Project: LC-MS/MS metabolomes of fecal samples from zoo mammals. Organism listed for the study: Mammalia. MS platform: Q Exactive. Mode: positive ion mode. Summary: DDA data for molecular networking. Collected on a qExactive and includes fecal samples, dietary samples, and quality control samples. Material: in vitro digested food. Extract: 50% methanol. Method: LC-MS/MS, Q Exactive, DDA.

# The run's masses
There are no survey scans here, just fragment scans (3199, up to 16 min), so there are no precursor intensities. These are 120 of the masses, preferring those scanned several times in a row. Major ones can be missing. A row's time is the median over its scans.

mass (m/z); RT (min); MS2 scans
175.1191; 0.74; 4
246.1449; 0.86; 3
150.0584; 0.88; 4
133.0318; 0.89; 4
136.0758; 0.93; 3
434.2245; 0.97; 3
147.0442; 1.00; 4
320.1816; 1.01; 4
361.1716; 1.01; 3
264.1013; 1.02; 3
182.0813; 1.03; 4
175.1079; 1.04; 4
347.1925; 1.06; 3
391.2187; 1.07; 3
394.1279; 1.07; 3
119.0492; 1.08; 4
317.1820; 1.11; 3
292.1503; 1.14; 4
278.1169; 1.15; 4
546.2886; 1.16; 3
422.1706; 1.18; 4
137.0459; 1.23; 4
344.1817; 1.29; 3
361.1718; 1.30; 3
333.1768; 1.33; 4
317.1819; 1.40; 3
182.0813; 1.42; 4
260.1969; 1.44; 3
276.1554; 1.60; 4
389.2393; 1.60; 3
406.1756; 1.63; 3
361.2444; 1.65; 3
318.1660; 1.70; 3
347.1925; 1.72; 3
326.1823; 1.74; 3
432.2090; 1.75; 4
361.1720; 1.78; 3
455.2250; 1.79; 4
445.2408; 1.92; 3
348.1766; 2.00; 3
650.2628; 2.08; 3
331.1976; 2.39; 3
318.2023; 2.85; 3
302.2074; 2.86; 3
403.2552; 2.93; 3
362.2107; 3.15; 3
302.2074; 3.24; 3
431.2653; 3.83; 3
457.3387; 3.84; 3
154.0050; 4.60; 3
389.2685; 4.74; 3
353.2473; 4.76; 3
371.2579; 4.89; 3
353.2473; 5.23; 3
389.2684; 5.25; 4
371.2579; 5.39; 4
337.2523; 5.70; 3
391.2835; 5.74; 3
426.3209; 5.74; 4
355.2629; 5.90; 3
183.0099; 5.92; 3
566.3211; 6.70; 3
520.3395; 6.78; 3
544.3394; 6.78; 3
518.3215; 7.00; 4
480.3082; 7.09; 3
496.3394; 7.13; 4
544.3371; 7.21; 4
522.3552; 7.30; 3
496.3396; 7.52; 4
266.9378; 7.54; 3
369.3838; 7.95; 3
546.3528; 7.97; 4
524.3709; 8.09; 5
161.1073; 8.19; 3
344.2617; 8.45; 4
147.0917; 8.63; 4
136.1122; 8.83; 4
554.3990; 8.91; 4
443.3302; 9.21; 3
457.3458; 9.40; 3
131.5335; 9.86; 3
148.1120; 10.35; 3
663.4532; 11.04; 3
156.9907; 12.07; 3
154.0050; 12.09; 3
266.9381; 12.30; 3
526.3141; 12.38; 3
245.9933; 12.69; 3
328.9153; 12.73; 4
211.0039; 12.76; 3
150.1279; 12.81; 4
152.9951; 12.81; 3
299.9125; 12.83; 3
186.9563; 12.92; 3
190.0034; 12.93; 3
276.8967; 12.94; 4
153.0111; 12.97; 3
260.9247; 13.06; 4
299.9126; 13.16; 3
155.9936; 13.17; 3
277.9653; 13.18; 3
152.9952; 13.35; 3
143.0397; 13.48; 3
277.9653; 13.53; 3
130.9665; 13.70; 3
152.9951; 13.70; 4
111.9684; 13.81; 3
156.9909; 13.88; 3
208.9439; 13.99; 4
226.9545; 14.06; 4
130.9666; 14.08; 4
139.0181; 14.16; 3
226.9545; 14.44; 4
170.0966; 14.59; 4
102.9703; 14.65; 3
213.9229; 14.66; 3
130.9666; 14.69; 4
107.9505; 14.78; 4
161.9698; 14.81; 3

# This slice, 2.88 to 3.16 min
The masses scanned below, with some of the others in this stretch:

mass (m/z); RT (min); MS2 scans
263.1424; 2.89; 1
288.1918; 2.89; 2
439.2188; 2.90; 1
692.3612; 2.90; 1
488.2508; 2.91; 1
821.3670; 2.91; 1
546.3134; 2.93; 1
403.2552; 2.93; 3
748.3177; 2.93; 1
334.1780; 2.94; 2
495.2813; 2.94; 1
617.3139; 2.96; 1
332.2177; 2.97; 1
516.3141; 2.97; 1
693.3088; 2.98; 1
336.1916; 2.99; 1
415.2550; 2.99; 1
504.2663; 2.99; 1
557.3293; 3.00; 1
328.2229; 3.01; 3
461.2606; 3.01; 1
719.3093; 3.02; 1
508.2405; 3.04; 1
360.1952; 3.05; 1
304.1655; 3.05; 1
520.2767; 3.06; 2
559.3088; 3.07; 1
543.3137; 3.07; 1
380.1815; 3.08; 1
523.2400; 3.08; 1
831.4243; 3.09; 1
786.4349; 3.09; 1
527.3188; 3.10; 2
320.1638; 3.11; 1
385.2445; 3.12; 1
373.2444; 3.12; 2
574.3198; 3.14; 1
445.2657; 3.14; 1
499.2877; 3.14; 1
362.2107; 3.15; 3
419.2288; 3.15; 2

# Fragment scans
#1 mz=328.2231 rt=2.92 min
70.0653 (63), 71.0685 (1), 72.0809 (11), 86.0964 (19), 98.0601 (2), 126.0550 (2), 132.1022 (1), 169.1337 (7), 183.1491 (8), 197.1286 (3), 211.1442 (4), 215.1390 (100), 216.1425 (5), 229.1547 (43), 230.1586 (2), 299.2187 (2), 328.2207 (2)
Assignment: C16H30N3O4+; most likely C16H29N3O4 as [M+H]+. No structure assigned. Confidence 0.99.
Fragment ions: 328.2207: precursor | 229.1547: C11H21N2O3+ | 215.1390: C10H19N2O3+ | 211.1442: C11H19N2O2+ | 183.1491: C10H19N2O+ | 169.1337: C9H17N2O+ | 86.0964: C5H12N+ | 72.0809: C4H10N+ | 70.0653: C4H8N+
Ranked candidates for C16H29N3O4 [M+H]+: Ile-Pro-Val, CCC(C)C(N)C(=O)N1CCCC1C(=O)NC(C(=O)O)C(C)C: 0.28 | Leu-Pro-Val, CC(C)CC(N)C(=O)N1CCCC1C(=O)NC(C(=O)O)C(C)C: 0.10 | CCC(C)C(NC(=O)C1CCCN1C(=O)C(N)C(C)C)C(=O)O: 0.03 | none of these: 0.59

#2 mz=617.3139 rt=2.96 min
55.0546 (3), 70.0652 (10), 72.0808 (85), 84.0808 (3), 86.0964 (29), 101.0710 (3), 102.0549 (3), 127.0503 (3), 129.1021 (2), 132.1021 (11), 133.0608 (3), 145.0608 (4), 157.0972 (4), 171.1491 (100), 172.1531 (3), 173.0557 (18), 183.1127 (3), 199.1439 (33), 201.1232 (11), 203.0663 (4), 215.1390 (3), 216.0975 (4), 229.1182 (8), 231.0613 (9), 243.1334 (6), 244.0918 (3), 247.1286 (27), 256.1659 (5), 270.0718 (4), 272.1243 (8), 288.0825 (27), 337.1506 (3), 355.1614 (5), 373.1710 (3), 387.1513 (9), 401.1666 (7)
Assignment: C26H45N6O11+; most likely C26H44N6O11 as [M+H]+. No structure assigned. Confidence 0.79.
Fragment ions: 401.1666: C16H25N4O8+ | 387.1513: C15H23N4O8+ | 355.1614: C15H23N4O6+ | 288.0825: C10H14N3O7+ | 272.1243: C11H18N3O5+ | 270.0718: C10H12N3O6+ | 256.1659: C12H22N3O3+ | 247.1286: C10H19N2O5+ | 243.1334: C11H19N2O4+ | 231.0613: C8H11N2O6+ | 229.1182: C10H17N2O4+ | 216.0975: C8H14N3O4+ | 201.1232: C9H17N2O3+ | 199.1439: C10H19N2O2+ | 173.0557: C6H9N2O4+ | 171.1491: C9H19N2O+ | 145.0608: C5H9N2O3+ | 132.1021: C6H14NO2+ | 86.0964: C5H12N+ | 72.0808: C4H10N+ | 70.0652: C4H8N+
Ranked candidates for C26H44N6O11 [M+H]+: CCC(C)C(NC(=O)CNC(=O)C(CC(=O)O)NC(=O)C(CC(=O)O)NC(=O)C(NC(=O)C(N)C(C)C)C(C)C)C(=O)O (in silico): 0.11 | CC(NC(=O)C(NC(=O)C(N)C(C)C)C(C)C)C(=O)NC(CC(=O)O)C(=O)NC(CC(=O)O)C(=O)NC(C(=O)O)C(C)C (in silico): 0.07 | none of these: 0.82

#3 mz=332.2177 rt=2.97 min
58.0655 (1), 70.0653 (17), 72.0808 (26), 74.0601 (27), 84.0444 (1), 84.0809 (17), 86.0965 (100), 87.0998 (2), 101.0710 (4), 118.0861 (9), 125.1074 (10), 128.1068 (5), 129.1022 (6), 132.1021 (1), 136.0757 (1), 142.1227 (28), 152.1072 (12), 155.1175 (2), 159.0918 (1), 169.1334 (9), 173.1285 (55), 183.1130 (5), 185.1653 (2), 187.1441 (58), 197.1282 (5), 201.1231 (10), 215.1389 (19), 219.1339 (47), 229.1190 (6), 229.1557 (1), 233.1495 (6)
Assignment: [M+H]+ of C15H29N3O5; a weak lead is Ile-Thr-Val, CCC(C)C(N)C(=O)NC(C(=O)NC(C(=O)O)C(C)C)C(C)O or something close to it. Confidence 0.52. Class: Polypeptides.
Fragment ions: 233.1495: C10H21N2O4+ | 229.1190: C10H17N2O4+ | 219.1339: C9H19N2O4+ | 215.1389: C10H19N2O3+ | 201.1231: C9H17N2O3+ | 197.1282: C10H17N2O2+ | 187.1441: C9H19N2O2+ | 183.1130: C9H15N2O2+ | 173.1285: C8H17N2O2+ | 169.1334: C9H17N2O+ | 152.1072: C9H14NO+ | 142.1227: C8H16NO+ | 129.1022: C6H13N2O+ | 128.1068: C7H14NO+ | 125.1074: C7H13N2+ | 118.0861: C5H12NO2+ | 101.0710: C4H9N2O+ | 86.0965: C5H12N+ | 84.0809: C5H10N+ | 74.0601: C3H8NO+ | 72.0808: C4H10N+ | 70.0653: C4H8N+
Ranked candidates for C15H29N3O5 [M+H]+: Ile-Thr-Val, CCC(C)C(N)C(=O)NC(C(=O)NC(C(=O)O)C(C)C)C(C)O: 0.41 | Leu-Thr-Val, CC(C)CC(N)C(=O)NC(C(=O)NC(C(=O)O)C(C)C)C(C)O: 0.07 | none of these: 0.52

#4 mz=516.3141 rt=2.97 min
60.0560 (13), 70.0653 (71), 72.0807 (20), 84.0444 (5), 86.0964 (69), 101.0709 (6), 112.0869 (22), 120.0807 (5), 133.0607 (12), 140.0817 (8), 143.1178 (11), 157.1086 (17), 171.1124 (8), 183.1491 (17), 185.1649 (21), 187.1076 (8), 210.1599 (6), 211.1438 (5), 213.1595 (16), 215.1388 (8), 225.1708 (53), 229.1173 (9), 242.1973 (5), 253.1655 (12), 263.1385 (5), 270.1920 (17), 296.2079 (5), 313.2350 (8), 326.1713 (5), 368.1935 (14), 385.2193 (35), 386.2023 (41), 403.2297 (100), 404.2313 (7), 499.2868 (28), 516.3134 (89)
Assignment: C22H42N7O7+; most likely C22H41N7O7 as [M+H]+. No structure assigned. Confidence 0.90.
Fragment ions: 516.3134: precursor | 499.2868: C22H39N6O7+ | 403.2297: C16H31N6O6+ | 386.2023: C16H28N5O6+ | 385.2193: C16H29N6O5+ | 368.1935: C16H26N5O5+ | 326.1713: C15H24N3O5+ | 313.2350: C14H29N6O2+ | 296.2079: C14H26N5O2+ | 270.1920: C12H24N5O2+ | 263.1385: C14H19N2O3+ | 242.1973: C11H24N5O+ | 225.1708: C11H21N4O+ | 215.1388: C10H19N2O3+ | 213.1595: C11H21N2O2+ | 211.1438: C11H19N2O2+ | 210.1599: C11H20N3O+ | 187.1076: C8H15N2O3+ | 185.1649: C10H21N2O+ | 183.1491: C10H19N2O+ | 171.1124: C8H15N2O2+ | 157.1086: C6H13N4O+ | 143.1178: C7H15N2O+ | 140.0817: C6H10N3O+ | 133.0607: C4H9N2O3+ | 120.0807: C8H10N+ | 112.0869: C5H10N3+ | 101.0709: C4H9N2O+ | 86.0964: C5H12N+ | 84.0444: C4H6NO+ | 72.0807: C4H10N+ | 70.0653: C4H8N+

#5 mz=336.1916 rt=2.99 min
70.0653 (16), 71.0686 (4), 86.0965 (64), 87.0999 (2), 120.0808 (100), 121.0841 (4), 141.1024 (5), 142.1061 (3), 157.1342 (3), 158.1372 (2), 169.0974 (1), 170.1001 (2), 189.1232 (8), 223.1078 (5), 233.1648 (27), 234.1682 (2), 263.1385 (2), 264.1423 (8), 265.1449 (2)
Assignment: [M+H]+ of C17H25N3O4; a weak lead is Phe-Leu-Gly, CC(C)CC(NC(=O)C(N)Cc1ccccc1)C(=O)NCC(=O)O or something close to it. Confidence 0.52.
Fragment ions: 233.1648: C14H21N2O+ | 223.1078: C11H15N2O3+ | 189.1232: C8H17N2O3+ | 141.1024: C7H13N2O+ | 120.0808: C8H10N+ | 86.0965: C5H12N+ | 70.0653: C4H8N+

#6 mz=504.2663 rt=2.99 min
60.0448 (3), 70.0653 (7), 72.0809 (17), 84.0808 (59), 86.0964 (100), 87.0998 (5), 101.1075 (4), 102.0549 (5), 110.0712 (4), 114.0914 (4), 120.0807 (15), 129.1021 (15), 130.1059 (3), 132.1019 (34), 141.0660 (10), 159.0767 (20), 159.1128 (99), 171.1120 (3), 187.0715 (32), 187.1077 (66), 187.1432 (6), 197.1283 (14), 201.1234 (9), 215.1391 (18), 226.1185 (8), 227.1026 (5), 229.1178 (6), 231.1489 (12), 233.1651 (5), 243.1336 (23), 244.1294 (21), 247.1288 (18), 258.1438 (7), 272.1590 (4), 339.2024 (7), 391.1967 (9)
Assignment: Best ion formula, uncertain: C21H38N5O9+. Confidence 0.80.
Fragment ions: 258.1438: C11H20N3O4+ | 247.1288: C10H19N2O5+ | 244.1294: C10H18N3O4+ | 243.1336: C11H19N2O4+ | 233.1651: C14H21N2O+ | 231.1489: C14H19N2O+ | 229.1178: C10H17N2O4+ | 227.1026: C10H15N2O4+ | 226.1185: C10H16N3O3+ | 215.1391: C10H19N2O3+ | 201.1234: C9H17N2O3+ | 197.1283: C10H17N2O2+ | 187.1432: C9H19N2O2+ | 187.1077: C8H15N2O3+ | 187.0715: C7H11N2O4+ | 159.1128: C7H15N2O2+ | 159.0767: C6H11N2O3+ | 141.0660: C6H9N2O2+ | 132.1019: C6H14NO2+ | 129.1021: C6H13N2O+ | 120.0807: C8H10N+ | 110.0712: C5H8N3+ | 102.0549: C4H8NO2+ | 101.1075: C5H13N2+ | 86.0964: C5H12N+ | 84.0808: C5H10N+ | 72.0809: C4H10N+ | 70.0653: C4H8N+
Ranked candidates for C21H37N5O9 [M+H]+: CC(C)CC(NC(=O)C(CCC(=O)O)NC(=O)C(CC(=O)O)NC(=O)C(N)CCCCN)C(=O)O: 0.14 | none of these: 0.86

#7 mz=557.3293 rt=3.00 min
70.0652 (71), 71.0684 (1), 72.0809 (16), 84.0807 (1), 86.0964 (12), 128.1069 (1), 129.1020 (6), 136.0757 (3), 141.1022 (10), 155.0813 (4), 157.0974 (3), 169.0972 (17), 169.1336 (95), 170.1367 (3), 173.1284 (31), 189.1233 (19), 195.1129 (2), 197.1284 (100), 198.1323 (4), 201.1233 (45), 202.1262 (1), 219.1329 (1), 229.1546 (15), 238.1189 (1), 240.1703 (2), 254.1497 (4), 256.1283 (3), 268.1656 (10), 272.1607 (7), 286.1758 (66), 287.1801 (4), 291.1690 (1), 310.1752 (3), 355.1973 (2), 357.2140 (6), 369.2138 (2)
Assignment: Best ion formula, uncertain: C25H45N6O8+. Confidence 0.86.
Fragment ions: 357.2140: C16H29N4O5+ | 286.1758: C13H24N3O4+ | 272.1607: C12H22N3O4+ | 268.1656: C13H22N3O3+ | 229.1546: C11H21N2O3+ | 201.1233: C9H17N2O3+ | 197.1284: C10H17N2O2+ | 189.1233: C8H17N2O3+ | 173.1284: C8H17N2O2+ | 169.1336: C9H17N2O+ | 169.0972: C8H13N2O2+ | 141.1022: C7H13N2O+ | 129.1020: C6H13N2O+ | 86.0964: C5H12N+ | 72.0809: C4H10N+ | 70.0652: C4H8N+

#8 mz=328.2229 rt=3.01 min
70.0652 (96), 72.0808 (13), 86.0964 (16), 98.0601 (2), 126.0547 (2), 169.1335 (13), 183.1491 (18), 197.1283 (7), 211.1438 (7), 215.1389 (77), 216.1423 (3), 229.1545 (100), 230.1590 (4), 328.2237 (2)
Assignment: [M+H]+ of C16H29N3O4; a weak lead is Diprotin B, CC(C)CC(NC(=O)C1CCCN1C(=O)C(N)C(C)C)C(=O)O or something close to it. Confidence 0.52. Class: Carboxylic acids and derivatives.
Fragment ions: 328.2237: precursor | 229.1545: C11H21N2O3+ | 215.1389: C10H19N2O3+ | 211.1438: C11H19N2O2+ | 197.1283: C10H17N2O2+ | 183.1491: C10H19N2O+ | 169.1335: C9H17N2O+ | 86.0964: C5H12N+ | 72.0808: C4H10N+ | 70.0652: C4H8N+
Ranked candidates for C16H29N3O4 [M+H]+: Diprotin B, CC(C)CC(NC(=O)C1CCCN1C(=O)C(N)C(C)C)C(=O)O: 0.30 | CCC(C)C(NC(=O)C1CCCN1C(=O)C(N)C(C)C)C(=O)O: 0.11 | none of these: 0.59

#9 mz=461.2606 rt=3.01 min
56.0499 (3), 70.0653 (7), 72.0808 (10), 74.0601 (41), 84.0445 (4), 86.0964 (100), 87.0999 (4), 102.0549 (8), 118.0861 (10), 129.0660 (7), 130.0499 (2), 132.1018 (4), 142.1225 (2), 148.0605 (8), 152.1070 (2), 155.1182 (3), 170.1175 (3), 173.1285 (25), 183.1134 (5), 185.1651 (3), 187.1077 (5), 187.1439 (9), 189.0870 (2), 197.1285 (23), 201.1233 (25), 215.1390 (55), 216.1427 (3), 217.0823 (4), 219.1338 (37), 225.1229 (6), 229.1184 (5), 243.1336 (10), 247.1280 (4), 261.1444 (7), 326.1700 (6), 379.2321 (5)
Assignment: C20H37N4O8+; most likely C20H36N4O8 as [M+H]+. No structure assigned. Confidence 0.89.
Fragment ions: 379.2321: C18H35O8+ | 326.1700: C15H24N3O5+ | 261.1444: C11H21N2O5+ | 243.1336: C11H19N2O4+ | 229.1184: C10H17N2O4+ | 225.1229: C11H17N2O3+ | 219.1338: C9H19N2O4+ | 217.0823: C8H13N2O5+ | 215.1390: C10H19N2O3+ | 201.1233: C9H17N2O3+ | 197.1285: C10H17N2O2+ | 187.1439: C9H19N2O2+ | 187.1077: C8H15N2O3+ | 183.1134: C9H15N2O2+ | 173.1285: C8H17N2O2+ | 148.0605: C5H10NO4+ | 129.0660: C5H9N2O2+ | 118.0861: C5H12NO2+ | 102.0549: C4H8NO2+ | 86.0964: C5H12N+ | 74.0601: C3H8NO+ | 72.0808: C4H10N+ | 70.0653: C4H8N+

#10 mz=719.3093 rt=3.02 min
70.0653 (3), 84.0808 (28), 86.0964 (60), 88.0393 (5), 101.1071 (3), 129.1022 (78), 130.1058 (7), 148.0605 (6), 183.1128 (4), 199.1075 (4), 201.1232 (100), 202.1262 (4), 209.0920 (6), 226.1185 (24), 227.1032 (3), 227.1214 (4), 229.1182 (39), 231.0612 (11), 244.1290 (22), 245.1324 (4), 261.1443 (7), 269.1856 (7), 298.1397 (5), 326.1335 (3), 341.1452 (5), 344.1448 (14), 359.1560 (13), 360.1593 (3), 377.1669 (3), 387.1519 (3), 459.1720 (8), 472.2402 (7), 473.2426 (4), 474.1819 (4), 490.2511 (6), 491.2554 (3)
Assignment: C29H47N6O15+; most likely C29H46N6O15 as [M+H]+. No structure assigned. Confidence 0.78.
Fragment ions: 490.2511: C20H36N5O9+ | 344.1448: C14H22N3O7+ | 298.1397: C13H20N3O5+ | 269.1856: C14H25N2O3+ | 261.1443: C11H21N2O5+ | 244.1290: C10H18N3O4+ | 231.0612: C8H11N2O6+ | 229.1182: C10H17N2O4+ | 226.1185: C10H16N3O3+ | 209.0920: C10H13N2O3+ | 201.1232: C9H17N2O3+ | 183.1128: C9H15N2O2+ | 148.0605: C5H10NO4+ | 129.1022: C6H13N2O+ | 88.0393: C3H6NO2+ | 86.0964: C5H12N+ | 84.0808: C5H10N+
Ranked candidates for C29H46N6O15 [M+H]+: CCC(C)C(NC(=O)C(CC(=O)O)NC(=O)C(CC(C)C)NC(=O)C(CC(=O)O)NC(=O)C(N)CC(=O)O)C(=O)NC(CCC(=O)O)C(=O)O (in silico): 0.09 | CC(C)CC(N)C(=O)NC(CC(=O)O)C(=O)NC(CC(=O)O)C(=O)NC(C(=O)NC(CCC(=O)O)C(=O)NC(CCC(=O)O)C(=O)O)C(C)C: 0.09 | CCC(C)C(NC(=O)C(CC(=O)O)NC(=O)C(CC(C(=O)O)C(=O)O)NC(C)=O)C(=O)NC(CCCCN)C(=O)NC(CCC(=O)O)C(=O)O (in silico): 0.05 | none of these: 0.77

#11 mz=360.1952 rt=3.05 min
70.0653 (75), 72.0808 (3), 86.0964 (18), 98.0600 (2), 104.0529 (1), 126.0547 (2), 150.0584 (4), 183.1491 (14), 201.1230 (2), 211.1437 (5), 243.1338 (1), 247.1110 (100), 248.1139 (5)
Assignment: [M+H]+ of C16H29N3O4S; a weak lead is Ile-Pro-Met, CCC(C)C(N)C(=O)N1CCCC1C(=O)NC(CCSC)C(=O)O or something close to it. Confidence 0.50.
Fragment ions: 247.1110: C10H19N2O3S+ | 211.1437: C11H19N2O2+ | 183.1491: C10H19N2O+ | 86.0964: C5H12N+ | 70.0653: C4H8N+

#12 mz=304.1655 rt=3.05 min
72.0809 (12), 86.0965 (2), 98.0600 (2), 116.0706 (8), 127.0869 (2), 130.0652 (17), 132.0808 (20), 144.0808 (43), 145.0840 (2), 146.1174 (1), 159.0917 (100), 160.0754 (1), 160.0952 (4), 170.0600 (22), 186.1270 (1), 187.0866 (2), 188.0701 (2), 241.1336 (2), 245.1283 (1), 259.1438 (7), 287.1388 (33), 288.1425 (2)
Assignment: [M+H]+ of C16H21N3O3; probably tryptophylvaline, CC(C)C(NC(=O)C(N)Cc1c[nH]c2ccccc12)C(=O)O or a near isomer. Confidence 0.75. Class: Carboxylic acids and derivatives.
Fragment ions: 287.1388: C16H19N2O3+ | 259.1438: C15H19N2O2+ | 170.0600: C11H8NO+ | 159.0917: C10H11N2+ | 144.0808: C10H10N+ | 132.0808: C9H10N+ | 130.0652: C9H8N+ | 116.0706: C5H10NO2+ | 72.0809: C4H10N+

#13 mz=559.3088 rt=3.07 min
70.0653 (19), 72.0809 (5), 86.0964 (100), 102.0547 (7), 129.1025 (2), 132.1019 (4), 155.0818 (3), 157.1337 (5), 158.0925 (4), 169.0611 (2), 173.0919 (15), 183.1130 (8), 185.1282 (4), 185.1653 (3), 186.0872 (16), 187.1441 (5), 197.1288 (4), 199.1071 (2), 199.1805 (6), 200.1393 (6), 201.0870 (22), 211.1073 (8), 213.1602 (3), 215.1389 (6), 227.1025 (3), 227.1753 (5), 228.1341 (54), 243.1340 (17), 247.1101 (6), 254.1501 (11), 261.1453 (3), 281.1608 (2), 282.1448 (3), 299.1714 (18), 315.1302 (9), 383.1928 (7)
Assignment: Best ion formula, uncertain: C24H43N6O9+. Confidence 0.64.
Fragment ions: 383.1928: C17H27N4O6+ | 315.1302: C12H19N4O6+ | 299.1714: C13H23N4O4+ | 254.1501: C12H20N3O3+ | 243.1340: C11H19N2O4+ | 228.1341: C10H18N3O3+ | 227.1753: C12H23N2O2+ | 215.1389: C10H19N2O3+ | 211.1073: C10H15N2O3+ | 201.0870: C8H13N2O4+ | 200.1393: C9H18N3O2+ | 199.1805: C11H23N2O+ | 187.1441: C9H19N2O2+ | 186.0872: C7H12N3O3+ | 183.1130: C9H15N2O2+ | 173.0919: C7H13N2O3+ | 158.0925: C6H12N3O2+ | 157.1337: C8H17N2O+ | 132.1019: C6H14NO2+ | 102.0547: C4H8NO2+ | 86.0964: C5H12N+ | 72.0809: C4H10N+ | 70.0653: C4H8N+

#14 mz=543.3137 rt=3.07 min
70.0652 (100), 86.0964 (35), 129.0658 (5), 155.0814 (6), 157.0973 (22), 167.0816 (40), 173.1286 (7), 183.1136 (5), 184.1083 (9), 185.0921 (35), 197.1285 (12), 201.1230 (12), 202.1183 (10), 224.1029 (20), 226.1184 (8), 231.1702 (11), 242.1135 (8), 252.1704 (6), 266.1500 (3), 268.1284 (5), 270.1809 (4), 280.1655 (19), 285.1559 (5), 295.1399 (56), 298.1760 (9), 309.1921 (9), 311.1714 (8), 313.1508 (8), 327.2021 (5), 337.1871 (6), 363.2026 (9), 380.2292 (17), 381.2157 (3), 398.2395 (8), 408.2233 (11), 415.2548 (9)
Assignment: Best ion formula, uncertain: C24H43N6O8+. A better scan would help confirm this. Confidence 0.75.
Fragment ions: 415.2548: C19H35N4O6+ | 408.2233: C19H30N5O5+ | 398.2395: C18H32N5O5+ | 380.2292: C18H30N5O4+ | 363.2026: C18H27N4O4+ | 337.1871: C16H25N4O4+ | 313.1508: C13H21N4O5+ | 311.1714: C14H23N4O4+ | 309.1921: C15H25N4O3+ | 298.1760: C14H24N3O4+ | 295.1399: C13H19N4O4+ | 285.1559: C12H21N4O4+ | 280.1655: C14H22N3O3+ | 270.1809: C13H24N3O3+ | 268.1284: C12H18N3O4+ | 252.1704: C13H22N3O2+ | 242.1135: C10H16N3O4+ | 231.1702: C11H23N2O3+ | 226.1184: C10H16N3O3+ | 224.1029: C10H14N3O3+ | 202.1183: C8H16N3O3+ | 201.1230: C9H17N2O3+ | 197.1285: C10H17N2O2+ | 185.0921: C8H13N2O3+ | 184.1083: C8H14N3O2+ | 183.1136: C9H15N2O2+ | 173.1286: C8H17N2O2+ | 167.0816: C8H11N2O2+ | 157.0973: C7H13N2O2+ | 155.0814: C7H11N2O2+ | 129.0658: C5H9N2O2+ | 86.0964: C5H12N+ | 70.0652: C4H8N+

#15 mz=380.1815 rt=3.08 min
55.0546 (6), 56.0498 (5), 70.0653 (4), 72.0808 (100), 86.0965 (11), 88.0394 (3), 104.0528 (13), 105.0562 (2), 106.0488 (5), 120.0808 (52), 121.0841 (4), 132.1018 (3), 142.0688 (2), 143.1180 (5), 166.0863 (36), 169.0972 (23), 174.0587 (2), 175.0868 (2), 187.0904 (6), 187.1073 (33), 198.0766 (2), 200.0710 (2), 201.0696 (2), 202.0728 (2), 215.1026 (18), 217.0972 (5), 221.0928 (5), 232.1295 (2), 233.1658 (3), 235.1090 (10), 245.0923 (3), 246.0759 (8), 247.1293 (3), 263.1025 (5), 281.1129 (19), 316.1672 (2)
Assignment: [M+H]+ of C18H25N3O6; a weak lead is Val-Asp-Phe, CC(C)C(N)C(=O)NC(CC(=O)O)C(=O)NC(Cc1ccccc1)C(=O)O or something close to it. Confidence 0.56. Class: Polypeptides.
Fragment ions: 281.1129: C13H17N2O5+ | 263.1025: C13H15N2O4+ | 246.0759: C13H12NO4+ | 221.0928: C11H13N2O3+ | 217.0972: C12H13N2O2+ | 215.1026: C9H15N2O4+ | 187.1073: C8H15N2O3+ | 169.0972: C8H13N2O2+ | 166.0863: C9H12NO2+ | 143.1180: C7H15N2O+ | 120.0808: C8H10N+ | 86.0965: C5H12N+ | 72.0808: C4H10N+ | 70.0653: C4H8N+ | 56.0498: C3H6N+ | 55.0546: C4H7+

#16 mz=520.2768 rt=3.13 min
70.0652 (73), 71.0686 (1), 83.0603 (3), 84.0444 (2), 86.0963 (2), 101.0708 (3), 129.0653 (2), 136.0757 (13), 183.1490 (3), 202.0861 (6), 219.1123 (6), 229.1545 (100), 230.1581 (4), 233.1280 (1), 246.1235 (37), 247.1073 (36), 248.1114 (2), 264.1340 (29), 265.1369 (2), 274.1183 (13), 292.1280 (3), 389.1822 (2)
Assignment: Composition C25H38N5O7+; not identified further. Confidence 1.00.
Fragment ions: 274.1183: C14H16N3O3+ | 264.1340: C13H18N3O3+ | 247.1073: C13H15N2O3+ | 246.1235: C13H16N3O2+ | 229.1545: C11H21N2O3+ | 219.1123: C12H15N2O2+ | 202.0861: C12H12NO2+ | 136.0757: C8H10NO+ | 70.0652: C4H8N+

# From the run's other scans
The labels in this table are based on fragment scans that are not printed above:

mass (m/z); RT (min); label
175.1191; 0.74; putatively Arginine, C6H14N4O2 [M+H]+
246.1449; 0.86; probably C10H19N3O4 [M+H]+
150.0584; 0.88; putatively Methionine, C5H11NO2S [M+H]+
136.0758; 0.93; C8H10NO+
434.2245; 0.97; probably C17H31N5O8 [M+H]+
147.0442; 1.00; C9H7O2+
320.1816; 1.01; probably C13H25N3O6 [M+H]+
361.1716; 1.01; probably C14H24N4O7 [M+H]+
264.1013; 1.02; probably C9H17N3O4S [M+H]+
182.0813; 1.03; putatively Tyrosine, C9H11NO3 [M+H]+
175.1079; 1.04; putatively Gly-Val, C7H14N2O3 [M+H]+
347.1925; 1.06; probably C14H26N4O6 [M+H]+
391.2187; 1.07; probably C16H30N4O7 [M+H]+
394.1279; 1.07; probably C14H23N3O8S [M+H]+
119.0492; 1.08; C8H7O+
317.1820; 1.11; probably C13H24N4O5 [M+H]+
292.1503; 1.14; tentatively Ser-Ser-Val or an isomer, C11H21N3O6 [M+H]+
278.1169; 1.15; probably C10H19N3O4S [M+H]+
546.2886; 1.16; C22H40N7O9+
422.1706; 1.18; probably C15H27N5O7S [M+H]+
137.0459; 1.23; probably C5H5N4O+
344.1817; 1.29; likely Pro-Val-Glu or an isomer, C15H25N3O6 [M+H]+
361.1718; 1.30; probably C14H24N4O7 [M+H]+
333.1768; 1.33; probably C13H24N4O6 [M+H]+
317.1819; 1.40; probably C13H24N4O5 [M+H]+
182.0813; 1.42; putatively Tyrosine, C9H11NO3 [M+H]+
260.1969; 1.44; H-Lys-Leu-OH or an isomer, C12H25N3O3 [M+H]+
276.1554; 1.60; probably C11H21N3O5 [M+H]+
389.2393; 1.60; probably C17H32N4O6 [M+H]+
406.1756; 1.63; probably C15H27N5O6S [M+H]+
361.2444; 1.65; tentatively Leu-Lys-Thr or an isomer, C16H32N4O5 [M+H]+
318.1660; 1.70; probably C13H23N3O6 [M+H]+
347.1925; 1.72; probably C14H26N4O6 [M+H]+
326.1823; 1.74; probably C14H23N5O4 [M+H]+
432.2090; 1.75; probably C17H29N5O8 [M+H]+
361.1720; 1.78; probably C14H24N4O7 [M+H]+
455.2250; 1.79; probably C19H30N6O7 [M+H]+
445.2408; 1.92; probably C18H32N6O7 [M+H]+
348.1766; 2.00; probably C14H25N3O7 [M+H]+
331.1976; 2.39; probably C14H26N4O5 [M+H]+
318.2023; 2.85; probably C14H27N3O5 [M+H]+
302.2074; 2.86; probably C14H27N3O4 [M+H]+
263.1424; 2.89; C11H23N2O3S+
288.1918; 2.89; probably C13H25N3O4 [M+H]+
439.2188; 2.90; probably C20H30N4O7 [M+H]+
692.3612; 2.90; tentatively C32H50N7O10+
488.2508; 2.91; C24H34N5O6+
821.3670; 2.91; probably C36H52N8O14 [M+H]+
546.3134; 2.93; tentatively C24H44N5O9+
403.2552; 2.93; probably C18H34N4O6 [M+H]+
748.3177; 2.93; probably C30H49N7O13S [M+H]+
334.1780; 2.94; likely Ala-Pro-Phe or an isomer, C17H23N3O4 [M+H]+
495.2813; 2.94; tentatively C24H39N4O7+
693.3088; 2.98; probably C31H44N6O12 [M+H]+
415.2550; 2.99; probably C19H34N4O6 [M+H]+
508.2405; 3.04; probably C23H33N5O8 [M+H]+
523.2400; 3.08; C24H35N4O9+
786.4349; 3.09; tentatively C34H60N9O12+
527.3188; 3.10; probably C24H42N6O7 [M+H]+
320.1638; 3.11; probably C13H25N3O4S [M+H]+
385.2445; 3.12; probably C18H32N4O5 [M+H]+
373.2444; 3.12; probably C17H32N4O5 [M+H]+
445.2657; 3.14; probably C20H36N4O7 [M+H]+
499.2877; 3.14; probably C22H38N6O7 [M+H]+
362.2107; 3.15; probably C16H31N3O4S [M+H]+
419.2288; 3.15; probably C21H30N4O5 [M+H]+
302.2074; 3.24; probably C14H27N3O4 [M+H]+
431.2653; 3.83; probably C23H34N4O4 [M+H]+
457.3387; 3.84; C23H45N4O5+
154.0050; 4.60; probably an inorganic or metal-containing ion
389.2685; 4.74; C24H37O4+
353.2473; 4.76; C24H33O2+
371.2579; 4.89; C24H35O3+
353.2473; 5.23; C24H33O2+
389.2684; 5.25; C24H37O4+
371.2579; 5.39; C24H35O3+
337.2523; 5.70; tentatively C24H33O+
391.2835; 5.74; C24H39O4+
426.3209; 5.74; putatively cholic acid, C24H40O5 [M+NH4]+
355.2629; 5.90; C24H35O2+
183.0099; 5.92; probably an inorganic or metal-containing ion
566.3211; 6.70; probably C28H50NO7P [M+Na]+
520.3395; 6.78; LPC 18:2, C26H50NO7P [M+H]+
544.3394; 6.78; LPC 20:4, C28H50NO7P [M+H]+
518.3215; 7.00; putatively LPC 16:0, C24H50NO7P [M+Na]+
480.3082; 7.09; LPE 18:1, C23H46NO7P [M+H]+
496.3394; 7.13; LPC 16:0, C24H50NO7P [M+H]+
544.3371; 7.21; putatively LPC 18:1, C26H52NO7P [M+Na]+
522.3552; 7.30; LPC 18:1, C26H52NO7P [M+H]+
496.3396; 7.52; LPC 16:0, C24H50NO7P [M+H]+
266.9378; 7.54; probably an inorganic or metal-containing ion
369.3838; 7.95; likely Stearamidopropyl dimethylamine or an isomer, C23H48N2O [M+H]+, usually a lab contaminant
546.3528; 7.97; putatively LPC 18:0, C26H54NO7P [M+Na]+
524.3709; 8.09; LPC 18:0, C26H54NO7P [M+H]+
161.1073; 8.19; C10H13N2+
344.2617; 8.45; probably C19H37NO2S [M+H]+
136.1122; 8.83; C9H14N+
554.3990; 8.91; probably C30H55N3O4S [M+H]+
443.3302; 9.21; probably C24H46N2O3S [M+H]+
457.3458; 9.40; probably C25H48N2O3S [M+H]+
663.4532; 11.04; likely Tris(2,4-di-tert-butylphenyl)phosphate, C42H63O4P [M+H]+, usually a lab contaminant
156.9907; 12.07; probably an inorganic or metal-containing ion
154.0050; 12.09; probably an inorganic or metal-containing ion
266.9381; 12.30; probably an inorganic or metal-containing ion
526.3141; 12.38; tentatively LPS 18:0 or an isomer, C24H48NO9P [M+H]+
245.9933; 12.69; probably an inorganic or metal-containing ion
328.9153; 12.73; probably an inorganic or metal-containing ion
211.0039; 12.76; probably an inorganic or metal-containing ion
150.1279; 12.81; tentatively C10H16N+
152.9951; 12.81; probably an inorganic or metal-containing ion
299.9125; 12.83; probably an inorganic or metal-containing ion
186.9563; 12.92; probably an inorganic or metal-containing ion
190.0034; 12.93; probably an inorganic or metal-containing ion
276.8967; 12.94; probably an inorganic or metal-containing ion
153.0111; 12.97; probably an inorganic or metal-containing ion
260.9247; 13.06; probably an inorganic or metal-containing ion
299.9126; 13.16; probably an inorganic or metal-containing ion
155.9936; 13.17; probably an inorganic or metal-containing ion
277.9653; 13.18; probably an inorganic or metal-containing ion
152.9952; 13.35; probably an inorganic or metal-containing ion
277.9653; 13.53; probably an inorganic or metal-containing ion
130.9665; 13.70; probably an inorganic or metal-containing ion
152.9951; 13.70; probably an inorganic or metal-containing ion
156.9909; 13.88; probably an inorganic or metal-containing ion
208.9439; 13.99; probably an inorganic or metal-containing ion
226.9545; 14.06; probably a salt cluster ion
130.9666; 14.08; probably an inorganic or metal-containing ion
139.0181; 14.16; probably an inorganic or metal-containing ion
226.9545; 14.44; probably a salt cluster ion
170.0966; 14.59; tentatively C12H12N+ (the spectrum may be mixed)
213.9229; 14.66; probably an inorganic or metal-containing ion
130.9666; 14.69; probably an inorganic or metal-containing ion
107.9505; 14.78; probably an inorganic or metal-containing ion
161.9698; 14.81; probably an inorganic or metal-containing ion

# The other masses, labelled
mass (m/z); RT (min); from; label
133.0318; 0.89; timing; probably [M+H-NH3]+ of the molecule that gives 150.0584 (putatively Methionine)
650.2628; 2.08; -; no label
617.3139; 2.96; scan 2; probably C26H44N6O11 [M+H]+
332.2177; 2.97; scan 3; tentatively Ile-Thr-Val or an isomer, C15H29N3O5 [M+H]+
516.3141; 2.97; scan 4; probably C22H41N7O7 [M+H]+
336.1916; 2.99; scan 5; tentatively Phe-Leu-Gly or an isomer, C17H25N3O4 [M+H]+
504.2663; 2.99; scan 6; tentatively C21H38N5O9+
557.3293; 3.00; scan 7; tentatively C25H45N6O8+
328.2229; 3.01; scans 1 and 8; tentatively Diprotin B or an isomer, C16H29N3O4 [M+H]+
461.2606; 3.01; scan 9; probably C20H36N4O8 [M+H]+
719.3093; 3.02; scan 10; probably C29H46N6O15 [M+H]+
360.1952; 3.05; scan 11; tentatively Ile-Pro-Met or an isomer, C16H29N3O4S [M+H]+
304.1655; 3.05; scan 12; likely tryptophylvaline or an isomer, C16H21N3O3 [M+H]+
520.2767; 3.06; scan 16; C25H38N5O7+
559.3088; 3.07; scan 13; tentatively C24H43N6O9+
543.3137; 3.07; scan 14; tentatively C24H43N6O8+
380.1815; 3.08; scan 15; tentatively Val-Asp-Phe or an isomer, C18H25N3O6 [M+H]+
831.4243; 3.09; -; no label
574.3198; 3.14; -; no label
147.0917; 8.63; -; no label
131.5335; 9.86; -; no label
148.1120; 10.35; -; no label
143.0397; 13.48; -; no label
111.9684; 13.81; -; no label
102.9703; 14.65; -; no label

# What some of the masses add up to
- At 0.88 min, 2 masses probably come from one molecule, putatively Methionine (C5H11NO2S): 150.0584 [M+H]+ and 133.0318 [M+H-NH3]+.